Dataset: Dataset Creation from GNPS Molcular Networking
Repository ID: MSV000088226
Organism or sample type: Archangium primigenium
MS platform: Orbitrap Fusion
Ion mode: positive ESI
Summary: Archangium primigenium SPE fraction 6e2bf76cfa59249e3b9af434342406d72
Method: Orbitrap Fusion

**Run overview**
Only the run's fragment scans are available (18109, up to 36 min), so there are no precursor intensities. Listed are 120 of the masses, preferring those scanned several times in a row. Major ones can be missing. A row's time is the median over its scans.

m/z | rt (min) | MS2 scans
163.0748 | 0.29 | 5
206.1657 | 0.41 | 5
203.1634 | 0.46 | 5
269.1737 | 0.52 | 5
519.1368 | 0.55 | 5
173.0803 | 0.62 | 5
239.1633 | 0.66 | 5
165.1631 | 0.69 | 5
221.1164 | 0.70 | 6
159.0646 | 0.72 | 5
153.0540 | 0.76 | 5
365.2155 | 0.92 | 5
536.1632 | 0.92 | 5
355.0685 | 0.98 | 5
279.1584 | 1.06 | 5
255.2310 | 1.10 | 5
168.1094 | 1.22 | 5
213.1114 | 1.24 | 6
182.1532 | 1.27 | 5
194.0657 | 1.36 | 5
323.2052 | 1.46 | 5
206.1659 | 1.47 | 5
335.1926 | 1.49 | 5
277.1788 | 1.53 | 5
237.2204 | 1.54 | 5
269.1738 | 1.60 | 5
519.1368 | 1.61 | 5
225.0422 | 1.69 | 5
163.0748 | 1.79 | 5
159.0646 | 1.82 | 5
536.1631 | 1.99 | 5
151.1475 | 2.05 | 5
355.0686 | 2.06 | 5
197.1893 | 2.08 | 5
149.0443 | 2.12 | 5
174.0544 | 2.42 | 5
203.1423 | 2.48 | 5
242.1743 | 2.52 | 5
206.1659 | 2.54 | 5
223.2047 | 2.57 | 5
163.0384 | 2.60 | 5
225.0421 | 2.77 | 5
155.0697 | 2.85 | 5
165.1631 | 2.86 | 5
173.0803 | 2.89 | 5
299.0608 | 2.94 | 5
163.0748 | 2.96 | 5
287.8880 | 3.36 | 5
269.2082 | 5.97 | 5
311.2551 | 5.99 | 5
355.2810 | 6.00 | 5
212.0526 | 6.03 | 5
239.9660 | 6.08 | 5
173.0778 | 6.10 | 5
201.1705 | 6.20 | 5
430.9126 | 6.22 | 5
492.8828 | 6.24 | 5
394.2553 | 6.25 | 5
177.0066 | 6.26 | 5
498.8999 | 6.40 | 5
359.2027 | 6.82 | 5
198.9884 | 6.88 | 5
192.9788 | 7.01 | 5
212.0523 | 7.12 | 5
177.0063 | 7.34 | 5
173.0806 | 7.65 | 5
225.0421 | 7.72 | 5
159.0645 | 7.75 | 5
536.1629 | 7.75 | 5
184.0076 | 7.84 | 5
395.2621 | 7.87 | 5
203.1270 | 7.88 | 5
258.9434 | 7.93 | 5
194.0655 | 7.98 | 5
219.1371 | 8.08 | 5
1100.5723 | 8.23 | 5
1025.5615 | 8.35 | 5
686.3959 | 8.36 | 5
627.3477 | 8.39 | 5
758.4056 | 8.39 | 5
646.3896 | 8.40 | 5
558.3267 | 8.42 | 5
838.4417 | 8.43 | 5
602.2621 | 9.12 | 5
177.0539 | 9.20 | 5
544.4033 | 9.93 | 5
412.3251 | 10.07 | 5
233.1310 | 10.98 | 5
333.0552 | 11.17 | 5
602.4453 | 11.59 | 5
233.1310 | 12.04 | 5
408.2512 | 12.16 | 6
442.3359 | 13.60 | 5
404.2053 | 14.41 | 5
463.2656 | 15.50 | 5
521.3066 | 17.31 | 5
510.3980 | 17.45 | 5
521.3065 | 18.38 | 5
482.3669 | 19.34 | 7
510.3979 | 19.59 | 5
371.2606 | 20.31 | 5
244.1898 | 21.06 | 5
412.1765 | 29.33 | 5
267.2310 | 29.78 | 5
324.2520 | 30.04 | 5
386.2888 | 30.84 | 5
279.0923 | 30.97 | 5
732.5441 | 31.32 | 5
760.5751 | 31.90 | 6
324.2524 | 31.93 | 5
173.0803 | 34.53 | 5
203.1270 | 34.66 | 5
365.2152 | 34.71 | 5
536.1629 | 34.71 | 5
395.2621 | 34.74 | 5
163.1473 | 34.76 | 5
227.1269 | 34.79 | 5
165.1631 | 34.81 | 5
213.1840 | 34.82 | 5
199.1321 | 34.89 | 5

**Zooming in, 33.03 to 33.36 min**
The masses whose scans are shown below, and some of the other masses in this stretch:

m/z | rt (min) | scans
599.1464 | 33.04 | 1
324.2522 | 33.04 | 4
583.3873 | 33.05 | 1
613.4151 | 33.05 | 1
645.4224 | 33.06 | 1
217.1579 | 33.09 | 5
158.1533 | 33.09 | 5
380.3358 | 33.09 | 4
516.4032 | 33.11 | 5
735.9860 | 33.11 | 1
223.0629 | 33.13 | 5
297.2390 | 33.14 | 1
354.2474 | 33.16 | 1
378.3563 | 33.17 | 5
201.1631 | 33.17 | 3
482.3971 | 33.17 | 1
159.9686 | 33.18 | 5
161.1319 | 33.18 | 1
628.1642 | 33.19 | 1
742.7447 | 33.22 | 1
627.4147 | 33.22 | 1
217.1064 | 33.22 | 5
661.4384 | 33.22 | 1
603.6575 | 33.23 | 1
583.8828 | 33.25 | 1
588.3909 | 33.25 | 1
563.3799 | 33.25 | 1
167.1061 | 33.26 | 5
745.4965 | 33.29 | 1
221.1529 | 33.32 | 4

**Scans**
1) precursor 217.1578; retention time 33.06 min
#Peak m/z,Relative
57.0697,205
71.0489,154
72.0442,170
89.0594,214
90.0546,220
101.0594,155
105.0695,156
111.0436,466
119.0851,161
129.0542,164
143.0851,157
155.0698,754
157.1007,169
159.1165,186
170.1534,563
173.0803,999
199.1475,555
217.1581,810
Neutral losses: H2O to 199.1475. Fragment formulas: 199.1475 C15H19+, 57.0697 C4H9+. Best ion formula, uncertain: C15H21O+.

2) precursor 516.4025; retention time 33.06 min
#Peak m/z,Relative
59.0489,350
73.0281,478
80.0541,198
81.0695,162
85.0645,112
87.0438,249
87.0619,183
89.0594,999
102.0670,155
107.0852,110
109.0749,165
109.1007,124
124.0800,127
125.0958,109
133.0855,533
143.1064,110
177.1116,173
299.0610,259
Best ion formula, uncertain: C32H54NO4+.

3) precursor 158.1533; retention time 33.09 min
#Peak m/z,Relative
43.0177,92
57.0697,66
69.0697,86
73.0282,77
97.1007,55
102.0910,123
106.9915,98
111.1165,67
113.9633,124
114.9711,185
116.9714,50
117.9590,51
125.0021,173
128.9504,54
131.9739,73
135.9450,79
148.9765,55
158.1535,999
Neutral losses: C4H8 to 102.0910. C9H20NO+; most likely C9H19NO as [M+H]+. No structure assigned.

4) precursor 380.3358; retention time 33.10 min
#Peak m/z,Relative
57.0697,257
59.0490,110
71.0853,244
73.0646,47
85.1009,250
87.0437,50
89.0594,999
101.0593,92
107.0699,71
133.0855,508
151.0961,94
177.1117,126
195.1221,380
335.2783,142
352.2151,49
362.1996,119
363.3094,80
Neutral losses: C2H7N to 335.2783. [M+NH4]+ of C20H42O5; probably 3,6,9,12-Tetraoxatetracosan-1-ol, CCCCCCCCCCCCOCCOCCOCCOCCO or a near isomer. Class: Organooxygen compounds.

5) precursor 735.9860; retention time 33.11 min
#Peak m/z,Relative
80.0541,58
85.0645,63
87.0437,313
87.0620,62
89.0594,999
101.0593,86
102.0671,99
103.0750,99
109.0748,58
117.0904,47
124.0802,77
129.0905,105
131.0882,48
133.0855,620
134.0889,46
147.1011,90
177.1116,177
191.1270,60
Low-mass fragments fit 147.1011 C7H15O3+, 129.0905 C7H13O2+, 103.0750 C5H11O2+, 89.0594 C4H9O2+, 87.0437 C4H7O2+. No confident formula. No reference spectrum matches.

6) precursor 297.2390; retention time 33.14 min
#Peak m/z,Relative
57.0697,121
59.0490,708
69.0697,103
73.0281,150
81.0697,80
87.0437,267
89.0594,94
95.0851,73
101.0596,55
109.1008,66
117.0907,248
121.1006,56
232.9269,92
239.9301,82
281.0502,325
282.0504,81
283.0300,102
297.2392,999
C16H34NaO3+; most likely C16H34O3 as [M+Na]+. No structure assigned. Another ion of the same compound would help confirm this.

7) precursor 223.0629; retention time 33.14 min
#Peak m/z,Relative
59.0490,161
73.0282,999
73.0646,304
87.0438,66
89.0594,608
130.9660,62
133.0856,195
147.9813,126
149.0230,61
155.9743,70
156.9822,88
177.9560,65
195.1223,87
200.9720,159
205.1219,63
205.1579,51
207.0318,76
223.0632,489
Low-mass fragments fit 89.0594 C4H9O2+, 87.0438 C4H7O2+, 73.0646 C4H9O+, 73.0282 C3H5O2+, 59.0490 C3H7O+. No confident formula. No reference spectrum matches.

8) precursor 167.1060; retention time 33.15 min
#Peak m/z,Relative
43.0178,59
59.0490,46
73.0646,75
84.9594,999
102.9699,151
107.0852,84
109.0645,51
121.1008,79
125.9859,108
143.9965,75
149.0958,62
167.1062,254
C10H15O2+; most likely C10H14O2 as [M+H]+. No structure assigned. Some main peaks are unassigned, so the spectrum may be mixed.

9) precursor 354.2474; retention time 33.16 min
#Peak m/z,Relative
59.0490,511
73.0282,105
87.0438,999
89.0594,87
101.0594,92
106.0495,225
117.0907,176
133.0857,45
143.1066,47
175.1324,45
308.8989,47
Peaks explained: 117.0907 C6H13O2+, 101.0594 C5H9O2+, 89.0594 C4H9O2+, 87.0438 C4H7O2+, 73.0282 C3H5O2+, 59.0490 C3H7O+. Best ion formula, uncertain: C16H36NO7+.

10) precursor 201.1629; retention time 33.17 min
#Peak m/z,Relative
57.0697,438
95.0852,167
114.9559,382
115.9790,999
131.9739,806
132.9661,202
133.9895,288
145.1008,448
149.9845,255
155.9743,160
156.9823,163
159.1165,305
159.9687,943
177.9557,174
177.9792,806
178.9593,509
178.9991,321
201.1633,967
Neutral losses: C3H6 to 159.1165, C4H8 to 145.1008. Best ion formula, uncertain: C15H21+. Some main peaks are unassigned, so the spectrum may be mixed.

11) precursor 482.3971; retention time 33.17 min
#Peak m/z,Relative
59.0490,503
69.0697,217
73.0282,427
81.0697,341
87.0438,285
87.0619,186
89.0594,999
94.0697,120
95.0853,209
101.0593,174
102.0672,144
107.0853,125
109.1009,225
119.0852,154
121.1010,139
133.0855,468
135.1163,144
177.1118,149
Best ion formula, uncertain: C32H52NO2+. Another ion of the same compound would help confirm this.

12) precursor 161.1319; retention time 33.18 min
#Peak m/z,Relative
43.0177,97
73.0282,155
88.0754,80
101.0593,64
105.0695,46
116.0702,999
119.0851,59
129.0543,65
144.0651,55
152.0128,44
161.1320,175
Ion formula C12H17+; adduct and structure open. Another ion of the same compound would help confirm this. Some main peaks are unassigned, so the spectrum may be mixed.

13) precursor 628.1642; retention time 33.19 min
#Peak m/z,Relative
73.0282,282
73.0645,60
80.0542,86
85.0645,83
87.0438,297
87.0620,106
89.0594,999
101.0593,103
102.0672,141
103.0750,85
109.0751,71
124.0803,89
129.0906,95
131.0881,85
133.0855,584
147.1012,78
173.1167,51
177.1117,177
Best ion formula, uncertain: C30H30NO14+.

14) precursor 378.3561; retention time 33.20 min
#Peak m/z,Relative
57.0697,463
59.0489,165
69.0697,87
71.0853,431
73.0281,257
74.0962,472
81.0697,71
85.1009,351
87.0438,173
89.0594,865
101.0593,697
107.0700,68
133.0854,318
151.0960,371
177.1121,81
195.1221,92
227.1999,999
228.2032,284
Peaks explained: 151.0960 C6H15O4+, 101.0593 C5H9O2+, 85.1009 C6H13+, 73.0281 C3H5O2+, 71.0853 C5H11+, 57.0697 C4H9+. Best ion formula, uncertain: C21H48NO4+.

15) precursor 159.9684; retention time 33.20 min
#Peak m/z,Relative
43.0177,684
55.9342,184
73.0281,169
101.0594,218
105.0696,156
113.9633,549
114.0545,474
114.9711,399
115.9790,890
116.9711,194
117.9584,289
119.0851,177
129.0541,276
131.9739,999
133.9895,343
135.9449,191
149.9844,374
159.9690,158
Reads as iron adduct ion (FeC3H6NO3+).

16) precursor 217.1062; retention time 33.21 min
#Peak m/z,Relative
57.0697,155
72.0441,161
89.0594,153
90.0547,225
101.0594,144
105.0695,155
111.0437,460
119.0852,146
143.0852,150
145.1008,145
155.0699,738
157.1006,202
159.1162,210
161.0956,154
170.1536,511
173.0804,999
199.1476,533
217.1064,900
Tentatively Lactone G (AA-DEG), O=C1CCCCC(=O)OCCOCCO1 or a related isomer (C10H16O5, [M+H]+).
Possible structures for C10H16O5 [M+H]+ (probability): Lactone G (AA-DEG), O=C1CCCCC(=O)OCCOCCO1, p=0.25 | none of these, p=0.75

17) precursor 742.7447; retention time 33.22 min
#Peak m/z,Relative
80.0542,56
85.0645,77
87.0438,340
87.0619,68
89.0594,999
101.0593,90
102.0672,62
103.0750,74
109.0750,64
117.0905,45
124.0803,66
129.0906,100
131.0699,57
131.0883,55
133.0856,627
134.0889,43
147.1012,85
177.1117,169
Low-mass fragments fit 147.1012 C7H15O3+, 129.0906 C7H13O2+, 101.0593 C5H9O2+, 89.0594 C4H9O2+, 87.0438 C4H7O2+. No confident formula. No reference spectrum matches.

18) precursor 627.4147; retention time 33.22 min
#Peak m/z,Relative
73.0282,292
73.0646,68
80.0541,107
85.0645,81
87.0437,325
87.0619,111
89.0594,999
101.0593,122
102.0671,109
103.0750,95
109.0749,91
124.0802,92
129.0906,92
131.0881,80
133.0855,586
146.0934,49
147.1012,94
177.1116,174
Low-mass fragments fit 103.0750 C5H11O2+, 101.0593 C5H9O2+, 89.0594 C4H9O2+, 87.0437 C4H7O2+, 73.0282 C3H5O2+. No confident formula. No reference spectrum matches.

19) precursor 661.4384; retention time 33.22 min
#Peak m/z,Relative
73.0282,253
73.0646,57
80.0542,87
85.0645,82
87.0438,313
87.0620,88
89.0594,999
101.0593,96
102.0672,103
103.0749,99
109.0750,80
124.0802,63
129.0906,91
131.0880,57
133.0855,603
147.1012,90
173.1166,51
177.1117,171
Low-mass fragments fit 103.0749 C5H11O2+, 101.0593 C5H9O2+, 89.0594 C4H9O2+, 87.0438 C4H7O2+, 73.0282 C3H5O2+. No confident formula. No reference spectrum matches.

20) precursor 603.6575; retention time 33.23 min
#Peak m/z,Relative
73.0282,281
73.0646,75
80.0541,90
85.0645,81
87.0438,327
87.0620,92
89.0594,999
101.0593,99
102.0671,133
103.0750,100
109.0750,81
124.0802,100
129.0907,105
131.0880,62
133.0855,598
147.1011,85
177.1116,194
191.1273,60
Low-mass fragments fit 129.0907 C7H13O2+, 103.0750 C5H11O2+, 89.0594 C4H9O2+, 87.0438 C4H7O2+, 73.0282 C3H5O2+. No confident formula. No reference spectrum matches.

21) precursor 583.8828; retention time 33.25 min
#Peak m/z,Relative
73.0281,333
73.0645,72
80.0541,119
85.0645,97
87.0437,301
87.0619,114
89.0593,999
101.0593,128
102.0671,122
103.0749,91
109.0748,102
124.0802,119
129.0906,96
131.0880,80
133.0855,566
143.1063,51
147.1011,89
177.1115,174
Low-mass fragments fit 101.0593 C5H9O2+, 89.0593 C4H9O2+, 87.0437 C4H7O2+, 85.0645 C5H9O+, 73.0281 C3H5O2+. No confident formula. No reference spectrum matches.

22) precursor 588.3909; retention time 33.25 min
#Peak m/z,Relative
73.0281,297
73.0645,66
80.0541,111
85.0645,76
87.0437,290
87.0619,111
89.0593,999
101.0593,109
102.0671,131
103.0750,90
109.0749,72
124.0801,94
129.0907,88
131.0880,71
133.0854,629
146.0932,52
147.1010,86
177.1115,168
Low-mass fragments fit 103.0750 C5H11O2+, 101.0593 C5H9O2+, 89.0593 C4H9O2+, 87.0437 C4H7O2+, 73.0281 C3H5O2+. No confident formula. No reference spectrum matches.

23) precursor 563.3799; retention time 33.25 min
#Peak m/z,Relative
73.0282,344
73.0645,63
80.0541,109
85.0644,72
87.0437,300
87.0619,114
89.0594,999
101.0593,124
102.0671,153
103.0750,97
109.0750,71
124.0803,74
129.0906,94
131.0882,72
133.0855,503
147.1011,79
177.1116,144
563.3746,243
Low-mass fragments fit 103.0750 C5H11O2+, 101.0593 C5H9O2+, 89.0594 C4H9O2+, 87.0437 C4H7O2+, 73.0282 C3H5O2+. Ranked ion formulas (unconfirmed): C28H56N2O7P+ 0.31. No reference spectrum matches.

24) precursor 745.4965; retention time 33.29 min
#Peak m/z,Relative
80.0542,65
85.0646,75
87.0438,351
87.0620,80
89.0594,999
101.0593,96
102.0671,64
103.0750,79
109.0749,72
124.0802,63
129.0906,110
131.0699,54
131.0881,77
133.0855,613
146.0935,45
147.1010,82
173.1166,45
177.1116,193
Low-mass fragments fit 147.1010 C7H15O3+, 129.0906 C7H13O2+, 101.0593 C5H9O2+, 89.0594 C4H9O2+, 87.0438 C4H7O2+. Ranked ion formulas (unconfirmed): C42H69N2O9+ 0.34. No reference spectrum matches.

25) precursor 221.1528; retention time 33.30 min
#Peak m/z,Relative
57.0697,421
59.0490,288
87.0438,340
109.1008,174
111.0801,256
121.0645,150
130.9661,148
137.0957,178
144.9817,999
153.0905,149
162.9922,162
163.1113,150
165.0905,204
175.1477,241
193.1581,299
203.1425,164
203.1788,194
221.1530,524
Neutral losses: H2O to 203.1425, CO to 193.1581, CH2O2 to 175.1477, C4H8 to 165.0905. C14H21O2+; most likely C14H20O2 as [M+H]+. No structure assigned.

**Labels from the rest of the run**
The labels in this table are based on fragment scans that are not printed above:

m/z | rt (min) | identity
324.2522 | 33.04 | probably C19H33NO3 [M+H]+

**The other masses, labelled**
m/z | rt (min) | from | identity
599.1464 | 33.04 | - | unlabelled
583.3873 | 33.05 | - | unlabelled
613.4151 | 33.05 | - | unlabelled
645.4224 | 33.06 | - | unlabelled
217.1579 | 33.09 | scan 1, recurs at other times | tentatively C15H21O+ (perhaps background, or a peak's tail)
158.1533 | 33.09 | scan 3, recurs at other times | probably C9H19NO [M+H]+ (perhaps background, or a peak's tail)
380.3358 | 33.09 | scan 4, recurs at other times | likely 3,6,9,12-Tetraoxatetracosan-1-ol or an isomer, C20H42O5 [M+NH4]+, usually a lab contaminant (perhaps background, or a peak's tail)
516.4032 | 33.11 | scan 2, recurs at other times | tentatively C32H54NO4+ (perhaps background, or a peak's tail)
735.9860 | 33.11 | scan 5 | unlabelled
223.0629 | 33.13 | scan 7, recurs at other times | unlabelled (perhaps background, or a peak's tail)
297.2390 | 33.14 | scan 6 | probably C16H34O3 [M+Na]+
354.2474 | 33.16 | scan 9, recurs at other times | tentatively C16H36NO7+ (perhaps background, or a peak's tail)
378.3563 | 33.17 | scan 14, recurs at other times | tentatively C21H48NO4+ (perhaps background, or a peak's tail)
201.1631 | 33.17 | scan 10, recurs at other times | tentatively C15H21+ (the spectrum may be mixed) (perhaps background, or a peak's tail)
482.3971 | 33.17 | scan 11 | tentatively C32H52NO2+
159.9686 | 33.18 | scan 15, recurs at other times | probably an iron adduct ion (perhaps background, or a peak's tail)
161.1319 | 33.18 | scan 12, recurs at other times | probably C12H17+ (the spectrum may be mixed) (perhaps background, or a peak's tail)
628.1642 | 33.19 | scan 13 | tentatively C30H30NO14+
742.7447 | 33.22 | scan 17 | unlabelled
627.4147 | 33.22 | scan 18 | unlabelled
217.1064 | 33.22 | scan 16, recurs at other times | tentatively Lactone G (AA-DEG) or an isomer, C10H16O5 [M+H]+, usually a lab contaminant (perhaps background, or a peak's tail)
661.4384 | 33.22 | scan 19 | unlabelled
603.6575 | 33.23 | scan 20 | unlabelled
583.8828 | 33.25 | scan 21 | unlabelled
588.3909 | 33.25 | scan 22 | unlabelled
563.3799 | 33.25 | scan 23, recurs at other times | unlabelled (perhaps background, or a peak's tail)
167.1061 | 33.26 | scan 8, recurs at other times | probably C10H14O2 [M+H]+ (the spectrum may be mixed) (perhaps background, or a peak's tail)
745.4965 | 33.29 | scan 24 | unlabelled
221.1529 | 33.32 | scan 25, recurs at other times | probably C14H20O2 [M+H]+ (perhaps background, or a peak's tail)